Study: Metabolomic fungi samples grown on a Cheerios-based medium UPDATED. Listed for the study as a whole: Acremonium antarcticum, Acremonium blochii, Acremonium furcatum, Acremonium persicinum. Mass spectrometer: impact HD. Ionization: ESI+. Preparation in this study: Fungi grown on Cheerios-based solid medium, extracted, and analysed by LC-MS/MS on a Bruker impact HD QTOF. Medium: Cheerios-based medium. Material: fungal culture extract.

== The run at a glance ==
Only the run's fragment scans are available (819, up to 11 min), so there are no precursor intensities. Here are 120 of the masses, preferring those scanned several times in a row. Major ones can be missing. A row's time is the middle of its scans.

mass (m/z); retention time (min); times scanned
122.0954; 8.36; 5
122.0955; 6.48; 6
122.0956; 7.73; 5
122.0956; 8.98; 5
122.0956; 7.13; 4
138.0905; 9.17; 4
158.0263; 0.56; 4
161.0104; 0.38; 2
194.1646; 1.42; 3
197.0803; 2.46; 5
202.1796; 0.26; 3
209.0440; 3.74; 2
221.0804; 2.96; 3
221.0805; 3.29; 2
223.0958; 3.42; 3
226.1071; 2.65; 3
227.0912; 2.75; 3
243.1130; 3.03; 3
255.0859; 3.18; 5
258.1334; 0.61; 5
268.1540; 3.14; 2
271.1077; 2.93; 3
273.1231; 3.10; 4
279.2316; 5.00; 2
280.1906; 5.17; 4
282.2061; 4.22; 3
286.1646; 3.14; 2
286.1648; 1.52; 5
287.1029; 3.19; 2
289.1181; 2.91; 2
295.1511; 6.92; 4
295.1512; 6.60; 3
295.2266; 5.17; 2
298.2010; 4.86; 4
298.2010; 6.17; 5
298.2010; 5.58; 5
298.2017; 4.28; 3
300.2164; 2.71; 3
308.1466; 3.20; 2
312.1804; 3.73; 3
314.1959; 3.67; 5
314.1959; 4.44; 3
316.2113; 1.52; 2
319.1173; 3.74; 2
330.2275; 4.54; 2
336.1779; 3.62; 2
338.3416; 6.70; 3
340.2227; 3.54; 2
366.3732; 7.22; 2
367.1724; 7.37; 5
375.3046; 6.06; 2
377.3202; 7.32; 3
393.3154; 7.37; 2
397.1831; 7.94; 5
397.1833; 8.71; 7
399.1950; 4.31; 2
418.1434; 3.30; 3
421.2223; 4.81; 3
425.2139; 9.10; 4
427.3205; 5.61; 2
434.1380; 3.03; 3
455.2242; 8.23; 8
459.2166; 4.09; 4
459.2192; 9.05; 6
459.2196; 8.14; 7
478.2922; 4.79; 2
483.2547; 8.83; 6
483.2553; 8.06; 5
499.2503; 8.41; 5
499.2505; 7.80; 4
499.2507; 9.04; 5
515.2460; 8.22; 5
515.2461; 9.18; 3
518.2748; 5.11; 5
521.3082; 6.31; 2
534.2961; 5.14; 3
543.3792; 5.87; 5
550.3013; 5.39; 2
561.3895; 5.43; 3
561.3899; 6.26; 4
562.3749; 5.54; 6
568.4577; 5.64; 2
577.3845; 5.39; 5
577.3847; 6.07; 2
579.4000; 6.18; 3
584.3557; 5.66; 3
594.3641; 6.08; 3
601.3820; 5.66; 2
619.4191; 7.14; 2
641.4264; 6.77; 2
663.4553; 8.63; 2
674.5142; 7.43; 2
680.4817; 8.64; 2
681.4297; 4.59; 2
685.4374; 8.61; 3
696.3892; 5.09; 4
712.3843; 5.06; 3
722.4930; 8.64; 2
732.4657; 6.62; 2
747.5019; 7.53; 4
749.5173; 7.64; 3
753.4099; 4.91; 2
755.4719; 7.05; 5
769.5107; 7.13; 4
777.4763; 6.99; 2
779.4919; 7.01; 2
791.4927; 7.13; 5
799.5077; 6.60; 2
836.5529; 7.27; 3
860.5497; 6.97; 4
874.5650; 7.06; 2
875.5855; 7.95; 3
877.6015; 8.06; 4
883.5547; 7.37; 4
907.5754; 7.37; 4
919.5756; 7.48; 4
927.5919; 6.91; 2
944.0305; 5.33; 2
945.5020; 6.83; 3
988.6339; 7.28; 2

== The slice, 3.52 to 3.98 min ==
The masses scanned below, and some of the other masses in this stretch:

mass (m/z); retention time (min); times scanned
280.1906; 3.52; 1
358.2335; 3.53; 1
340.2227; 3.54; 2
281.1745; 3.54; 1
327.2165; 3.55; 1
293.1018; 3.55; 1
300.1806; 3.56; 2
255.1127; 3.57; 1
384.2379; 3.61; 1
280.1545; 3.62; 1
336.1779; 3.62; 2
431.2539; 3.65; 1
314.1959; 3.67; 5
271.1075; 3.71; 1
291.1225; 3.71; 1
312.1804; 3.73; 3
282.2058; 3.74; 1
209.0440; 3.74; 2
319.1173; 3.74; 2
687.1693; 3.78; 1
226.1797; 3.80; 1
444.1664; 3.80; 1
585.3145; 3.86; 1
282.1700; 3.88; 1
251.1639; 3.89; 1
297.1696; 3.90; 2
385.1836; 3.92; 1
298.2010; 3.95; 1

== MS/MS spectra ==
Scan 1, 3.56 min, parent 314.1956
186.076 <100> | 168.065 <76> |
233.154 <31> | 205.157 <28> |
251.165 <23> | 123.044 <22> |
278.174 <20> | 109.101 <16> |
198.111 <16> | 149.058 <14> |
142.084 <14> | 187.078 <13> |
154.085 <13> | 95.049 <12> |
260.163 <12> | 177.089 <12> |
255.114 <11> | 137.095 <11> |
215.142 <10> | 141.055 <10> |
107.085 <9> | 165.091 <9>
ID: Likely formula C16H27NO5 ([M+H]+, ion C16H28NO5+). Confidence 0.88.

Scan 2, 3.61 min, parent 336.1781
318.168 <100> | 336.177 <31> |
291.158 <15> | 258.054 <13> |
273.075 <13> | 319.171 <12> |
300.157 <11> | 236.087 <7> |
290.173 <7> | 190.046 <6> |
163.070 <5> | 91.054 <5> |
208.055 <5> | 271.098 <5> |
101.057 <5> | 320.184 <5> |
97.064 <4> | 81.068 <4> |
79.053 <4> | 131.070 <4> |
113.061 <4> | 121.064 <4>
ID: Comes out with scan 1, and the two masses fit one molecule, C16H27NO5, as [M+H]+ there and [M+Na]+ here. The ion is then C16H27NNaO5+.

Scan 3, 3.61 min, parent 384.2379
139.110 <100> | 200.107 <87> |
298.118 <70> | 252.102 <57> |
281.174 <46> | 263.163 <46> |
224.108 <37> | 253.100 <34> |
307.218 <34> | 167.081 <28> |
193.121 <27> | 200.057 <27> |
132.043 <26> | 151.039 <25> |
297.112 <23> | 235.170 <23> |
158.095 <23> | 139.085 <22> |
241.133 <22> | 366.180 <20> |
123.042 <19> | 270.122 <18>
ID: Ion formula probably C20H34NO6+.

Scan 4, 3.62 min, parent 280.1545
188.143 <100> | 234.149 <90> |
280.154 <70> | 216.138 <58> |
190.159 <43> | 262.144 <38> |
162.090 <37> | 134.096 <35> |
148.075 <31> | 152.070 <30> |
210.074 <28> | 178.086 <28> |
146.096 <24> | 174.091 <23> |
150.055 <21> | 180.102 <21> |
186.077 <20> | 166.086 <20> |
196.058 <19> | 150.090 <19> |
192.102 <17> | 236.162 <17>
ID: Ion formula C15H22NO4+; adduct and structure open. Confidence 0.99.

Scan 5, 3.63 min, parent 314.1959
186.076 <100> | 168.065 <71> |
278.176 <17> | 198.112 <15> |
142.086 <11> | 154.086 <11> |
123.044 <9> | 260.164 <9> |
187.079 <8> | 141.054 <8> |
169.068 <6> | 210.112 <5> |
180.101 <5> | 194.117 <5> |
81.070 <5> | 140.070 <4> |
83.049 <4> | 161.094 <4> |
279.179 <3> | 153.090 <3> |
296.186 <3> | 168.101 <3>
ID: Fragment formulas: 186.076 C8H12NO4+, 168.065 C8H10NO3+. Likely formula C16H27NO5 ([M+H]+, ion C16H28NO5+). Confidence 0.90.

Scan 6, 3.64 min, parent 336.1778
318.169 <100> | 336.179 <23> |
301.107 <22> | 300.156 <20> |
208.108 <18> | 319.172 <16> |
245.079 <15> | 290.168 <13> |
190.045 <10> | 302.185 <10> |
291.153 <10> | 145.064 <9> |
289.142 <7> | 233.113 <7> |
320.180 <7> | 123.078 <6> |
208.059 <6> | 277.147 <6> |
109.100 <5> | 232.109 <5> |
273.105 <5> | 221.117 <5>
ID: Elutes with scan 1, and together they fit one molecule, C16H27NO5, as [M+H]+ there and [M+Na]+ here. So this ion is probably C16H27NNaO5+.

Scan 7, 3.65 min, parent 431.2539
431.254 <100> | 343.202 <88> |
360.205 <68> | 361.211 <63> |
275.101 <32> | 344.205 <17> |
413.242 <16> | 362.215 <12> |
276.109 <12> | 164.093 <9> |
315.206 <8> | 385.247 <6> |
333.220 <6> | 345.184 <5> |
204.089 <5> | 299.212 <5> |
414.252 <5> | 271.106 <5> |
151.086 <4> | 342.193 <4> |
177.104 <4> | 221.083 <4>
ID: Peaks explained: 413.242 C24H33N2O4+, 361.211 C20H29N2O4+, 315.206 C19H27N2O2+, 275.101 C14H15N2O4+. Ion formula probably C24H35N2O5+.

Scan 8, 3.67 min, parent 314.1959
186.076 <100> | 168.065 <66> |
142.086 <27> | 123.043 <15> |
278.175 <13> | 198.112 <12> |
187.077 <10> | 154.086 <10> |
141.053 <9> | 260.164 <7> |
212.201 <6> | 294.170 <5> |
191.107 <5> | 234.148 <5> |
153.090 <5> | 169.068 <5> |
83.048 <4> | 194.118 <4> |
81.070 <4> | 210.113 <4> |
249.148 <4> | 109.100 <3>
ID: Peaks explained: 186.076 C8H12NO4+, 168.065 C8H10NO3+. Likely formula C16H27NO5 ([M+H]+, ion C16H28NO5+). Confidence 0.90.

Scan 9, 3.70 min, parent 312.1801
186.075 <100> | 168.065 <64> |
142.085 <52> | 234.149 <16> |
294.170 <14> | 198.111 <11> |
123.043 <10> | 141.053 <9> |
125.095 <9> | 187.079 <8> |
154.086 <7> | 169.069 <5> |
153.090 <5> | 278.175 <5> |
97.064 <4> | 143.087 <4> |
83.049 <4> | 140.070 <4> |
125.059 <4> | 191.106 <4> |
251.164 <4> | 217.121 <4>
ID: Assigned product ions: 294.170 C16H24NO4+, 234.149 C14H20NO2+, 198.111 C10H16NO3+, 186.075 C8H12NO4+, 168.065 C8H10NO3+, 142.085 C7H12NO2+. Ion formula C16H26NO5+; adduct and structure open. Confidence 0.98.

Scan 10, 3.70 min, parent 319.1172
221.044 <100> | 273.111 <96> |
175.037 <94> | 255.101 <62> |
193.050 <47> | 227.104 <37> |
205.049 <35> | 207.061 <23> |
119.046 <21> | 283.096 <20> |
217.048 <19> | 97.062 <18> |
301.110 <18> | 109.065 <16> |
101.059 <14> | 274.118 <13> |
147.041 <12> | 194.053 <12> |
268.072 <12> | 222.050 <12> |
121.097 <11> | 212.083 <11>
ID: Ion formula C17H19O6+; adduct and structure open. Confidence 0.99.

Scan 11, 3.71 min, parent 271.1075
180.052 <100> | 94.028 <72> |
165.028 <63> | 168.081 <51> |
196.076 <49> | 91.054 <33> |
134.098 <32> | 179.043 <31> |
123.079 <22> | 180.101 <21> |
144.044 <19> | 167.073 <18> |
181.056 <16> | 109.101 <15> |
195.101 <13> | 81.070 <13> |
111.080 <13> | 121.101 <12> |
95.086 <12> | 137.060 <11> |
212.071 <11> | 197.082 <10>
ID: Likely formula C15H14N2O3 ([M+H]+, ion C15H15N2O3+). Confidence 0.82.

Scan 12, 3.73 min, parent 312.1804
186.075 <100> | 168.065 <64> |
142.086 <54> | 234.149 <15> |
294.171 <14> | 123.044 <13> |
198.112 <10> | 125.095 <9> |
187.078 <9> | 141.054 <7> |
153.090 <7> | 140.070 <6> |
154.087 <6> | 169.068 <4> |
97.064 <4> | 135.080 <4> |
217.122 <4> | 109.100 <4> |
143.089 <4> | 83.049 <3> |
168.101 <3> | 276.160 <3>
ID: Likely formula C16H25NO5 ([M+H]+, ion C16H26NO5+). Confidence 0.85.

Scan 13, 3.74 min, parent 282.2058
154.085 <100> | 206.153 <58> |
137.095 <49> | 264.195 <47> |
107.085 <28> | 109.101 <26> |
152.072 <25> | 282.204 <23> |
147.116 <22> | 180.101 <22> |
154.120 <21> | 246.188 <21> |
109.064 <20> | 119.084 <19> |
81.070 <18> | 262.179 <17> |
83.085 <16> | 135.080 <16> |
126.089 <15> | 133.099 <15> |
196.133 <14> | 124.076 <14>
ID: Assigned ions: 264.195 C16H26NO2+, 206.153 C13H20NO+, 154.085 C8H12NO2+, 137.095 C9H13O+. Likely formula C16H27NO3 ([M+H]+, ion C16H28NO3+). Confidence 0.85.

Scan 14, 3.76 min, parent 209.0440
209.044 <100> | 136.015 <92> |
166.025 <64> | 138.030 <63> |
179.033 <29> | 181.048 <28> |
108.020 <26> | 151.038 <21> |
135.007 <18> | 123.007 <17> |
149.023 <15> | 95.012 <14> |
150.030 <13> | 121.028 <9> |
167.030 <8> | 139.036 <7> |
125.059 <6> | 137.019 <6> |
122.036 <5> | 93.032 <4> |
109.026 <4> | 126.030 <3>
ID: Peaks explained: 181.048 C9H9O4+, 179.033 C9H7O4+, 151.038 C8H7O3+. Ion formula C10H9O5+; adduct and structure open. Confidence 1.00.

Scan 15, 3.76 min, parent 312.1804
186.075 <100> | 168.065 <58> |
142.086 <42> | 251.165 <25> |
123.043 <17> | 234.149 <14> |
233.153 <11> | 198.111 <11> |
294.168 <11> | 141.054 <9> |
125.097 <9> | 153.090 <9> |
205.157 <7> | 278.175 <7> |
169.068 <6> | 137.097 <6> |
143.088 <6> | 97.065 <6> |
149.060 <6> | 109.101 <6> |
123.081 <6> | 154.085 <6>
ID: Likely formula C16H25NO5 ([M+H]+, ion C16H26NO5+). Confidence 0.84.

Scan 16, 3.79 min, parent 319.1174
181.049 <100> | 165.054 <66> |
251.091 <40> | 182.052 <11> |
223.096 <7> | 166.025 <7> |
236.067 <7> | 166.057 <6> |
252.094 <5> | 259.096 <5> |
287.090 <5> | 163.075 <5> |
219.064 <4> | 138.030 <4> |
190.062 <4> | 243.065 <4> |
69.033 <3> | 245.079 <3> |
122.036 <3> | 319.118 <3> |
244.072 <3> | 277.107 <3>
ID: Assigned ions: 181.049 C9H9O4+, 165.054 C9H9O3+. C17H18O6, seen as [M+H]+. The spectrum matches Dechlorogriseofulvin, COC1=CC(=O)CC(C)C12Oc1cc(OC)cc(OC)c1C2=O (MSI level 2). Compound class: Benzofurans.

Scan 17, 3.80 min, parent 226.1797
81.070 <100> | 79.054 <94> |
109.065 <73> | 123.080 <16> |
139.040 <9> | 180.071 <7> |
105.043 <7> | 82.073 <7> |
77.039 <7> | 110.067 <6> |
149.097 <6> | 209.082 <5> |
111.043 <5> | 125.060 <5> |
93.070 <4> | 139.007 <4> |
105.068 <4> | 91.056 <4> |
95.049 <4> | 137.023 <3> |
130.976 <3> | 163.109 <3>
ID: Assigned ions: 125.060 C7H9O2+, 111.043 C6H7O2+, 109.065 C7H9O+, 81.070 C6H9+, 79.054 C6H7+, 77.039 C6H5+. Ion formula C13H24NO2+; adduct and structure open. Confidence 1.00.

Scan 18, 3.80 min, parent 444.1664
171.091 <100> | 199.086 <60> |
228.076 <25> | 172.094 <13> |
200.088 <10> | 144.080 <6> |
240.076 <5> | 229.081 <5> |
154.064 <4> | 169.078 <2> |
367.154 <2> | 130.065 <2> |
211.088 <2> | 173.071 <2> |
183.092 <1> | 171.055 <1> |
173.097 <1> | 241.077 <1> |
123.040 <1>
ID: [M+H]+, C24H21N5O4, CC1C(=O)N2c3ccccc3C3(O)CC4C(=O)NC(C)(c5nc6ccccc6c(=O)n54)N1C23, BRD-K35234321-001-01-9 [level 2]

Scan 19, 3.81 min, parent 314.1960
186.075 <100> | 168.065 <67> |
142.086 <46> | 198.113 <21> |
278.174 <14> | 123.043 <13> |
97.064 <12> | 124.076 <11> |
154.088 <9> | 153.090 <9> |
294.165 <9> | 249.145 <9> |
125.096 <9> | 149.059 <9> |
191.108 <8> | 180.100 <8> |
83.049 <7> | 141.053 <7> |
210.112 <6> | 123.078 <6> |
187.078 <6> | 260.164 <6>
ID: Likely formula C16H27NO5 ([M+H]+, ion C16H28NO5+). Confidence 0.89.

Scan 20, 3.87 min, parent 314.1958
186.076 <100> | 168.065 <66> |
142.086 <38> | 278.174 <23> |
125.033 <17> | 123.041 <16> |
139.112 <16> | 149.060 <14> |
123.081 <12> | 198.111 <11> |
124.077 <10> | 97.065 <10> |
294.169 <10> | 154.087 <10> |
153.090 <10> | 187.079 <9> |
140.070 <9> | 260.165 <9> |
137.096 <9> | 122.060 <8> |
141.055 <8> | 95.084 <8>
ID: Likely formula C16H27NO5 ([M+H]+, ion C16H28NO5+). Confidence 0.87.

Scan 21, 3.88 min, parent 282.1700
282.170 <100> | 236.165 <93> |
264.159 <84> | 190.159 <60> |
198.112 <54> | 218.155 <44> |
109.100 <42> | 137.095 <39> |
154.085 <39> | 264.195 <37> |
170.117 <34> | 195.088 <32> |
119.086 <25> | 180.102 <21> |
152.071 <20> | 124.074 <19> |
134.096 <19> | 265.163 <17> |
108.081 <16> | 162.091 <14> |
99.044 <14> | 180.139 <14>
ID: Likely formula C15H23NO4 ([M+H]+, ion C15H24NO4+). Confidence 0.75.

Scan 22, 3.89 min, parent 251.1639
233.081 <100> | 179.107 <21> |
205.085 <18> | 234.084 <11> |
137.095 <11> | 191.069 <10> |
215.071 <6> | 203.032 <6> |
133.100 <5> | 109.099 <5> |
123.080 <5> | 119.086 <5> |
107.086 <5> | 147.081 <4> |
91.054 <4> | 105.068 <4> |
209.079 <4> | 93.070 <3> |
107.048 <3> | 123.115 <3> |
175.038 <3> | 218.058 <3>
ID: Ion formula probably C15H23O3+. Much of the strong signal is not assigned to this ion.

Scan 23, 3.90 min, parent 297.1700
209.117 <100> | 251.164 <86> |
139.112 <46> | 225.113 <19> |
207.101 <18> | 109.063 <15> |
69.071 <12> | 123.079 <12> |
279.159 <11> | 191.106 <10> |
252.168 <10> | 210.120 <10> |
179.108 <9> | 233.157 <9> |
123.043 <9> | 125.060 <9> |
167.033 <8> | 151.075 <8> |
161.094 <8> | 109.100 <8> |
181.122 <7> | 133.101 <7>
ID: Ion formula probably C16H25O5+.

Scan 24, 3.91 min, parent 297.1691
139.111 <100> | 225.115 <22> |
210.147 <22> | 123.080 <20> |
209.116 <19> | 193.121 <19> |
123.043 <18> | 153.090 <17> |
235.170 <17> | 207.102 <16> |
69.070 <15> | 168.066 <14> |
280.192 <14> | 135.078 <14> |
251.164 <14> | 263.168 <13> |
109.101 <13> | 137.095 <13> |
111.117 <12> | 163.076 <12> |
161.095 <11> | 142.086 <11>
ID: Ion formula C16H25O5+; adduct and structure open. Confidence 0.95.

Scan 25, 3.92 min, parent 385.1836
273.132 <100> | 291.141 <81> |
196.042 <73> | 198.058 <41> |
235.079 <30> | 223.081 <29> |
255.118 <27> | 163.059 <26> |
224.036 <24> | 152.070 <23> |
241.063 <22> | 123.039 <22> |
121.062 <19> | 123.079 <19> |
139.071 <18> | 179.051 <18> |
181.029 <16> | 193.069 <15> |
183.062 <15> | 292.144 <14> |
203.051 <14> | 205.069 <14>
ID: Ion formula probably C17H30NaO8+. This ion alone may not settle the call.

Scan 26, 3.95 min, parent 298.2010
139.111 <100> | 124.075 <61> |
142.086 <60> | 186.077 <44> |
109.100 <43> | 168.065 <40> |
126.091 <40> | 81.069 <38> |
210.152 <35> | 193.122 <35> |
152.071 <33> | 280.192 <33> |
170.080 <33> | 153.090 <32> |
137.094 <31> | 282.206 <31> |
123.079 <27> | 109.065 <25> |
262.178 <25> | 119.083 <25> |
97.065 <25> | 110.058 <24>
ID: Likely formula C16H27NO4 ([M+H]+, ion C16H28NO4+). Confidence 0.91.

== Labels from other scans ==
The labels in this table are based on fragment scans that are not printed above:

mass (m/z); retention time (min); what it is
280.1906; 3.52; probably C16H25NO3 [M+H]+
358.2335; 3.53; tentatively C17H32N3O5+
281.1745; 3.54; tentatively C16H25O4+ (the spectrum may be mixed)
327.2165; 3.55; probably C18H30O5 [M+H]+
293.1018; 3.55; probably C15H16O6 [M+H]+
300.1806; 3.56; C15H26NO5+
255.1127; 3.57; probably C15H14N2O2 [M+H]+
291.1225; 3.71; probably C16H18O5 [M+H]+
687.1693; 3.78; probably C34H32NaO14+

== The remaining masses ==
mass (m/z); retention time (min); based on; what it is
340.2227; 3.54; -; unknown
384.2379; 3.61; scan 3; tentatively C20H34NO6+
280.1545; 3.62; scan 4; C15H22NO4+
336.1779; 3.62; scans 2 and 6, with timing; probably [M+Na]+ of the molecule that gives 314.1959 (C16H27NO5)
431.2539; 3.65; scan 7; tentatively C24H35N2O5+
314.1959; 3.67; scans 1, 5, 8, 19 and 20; probably C16H27NO5 [M+H]+
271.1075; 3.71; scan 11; probably C15H14N2O3 [M+H]+
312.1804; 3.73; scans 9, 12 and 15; probably C16H25NO5 [M+H]+
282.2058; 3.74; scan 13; probably C16H27NO3 [M+H]+
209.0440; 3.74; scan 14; C10H9O5+
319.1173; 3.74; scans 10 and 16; putatively Dechlorogriseofulvin, C17H18O6 [M+H]+
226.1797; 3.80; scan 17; C13H24NO2+
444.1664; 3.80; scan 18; putatively BRD-K35234321-001-01-9, C24H21N5O4 [M+H]+
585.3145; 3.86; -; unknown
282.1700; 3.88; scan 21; probably C15H23NO4 [M+H]+
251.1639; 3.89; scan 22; tentatively C15H23O3+ (the spectrum may be mixed)
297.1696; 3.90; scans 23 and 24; tentatively C16H25O5+
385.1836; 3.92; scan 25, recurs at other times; tentatively C17H30NaO8+ (perhaps background, or a peak's tail)
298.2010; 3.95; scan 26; probably C16H27NO4 [M+H]+

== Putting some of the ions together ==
- At 3.67 min, 2 masses probably come from one molecule, C16H27NO5: 314.1959 [M+H]+ and 336.1779 [M+Na]+.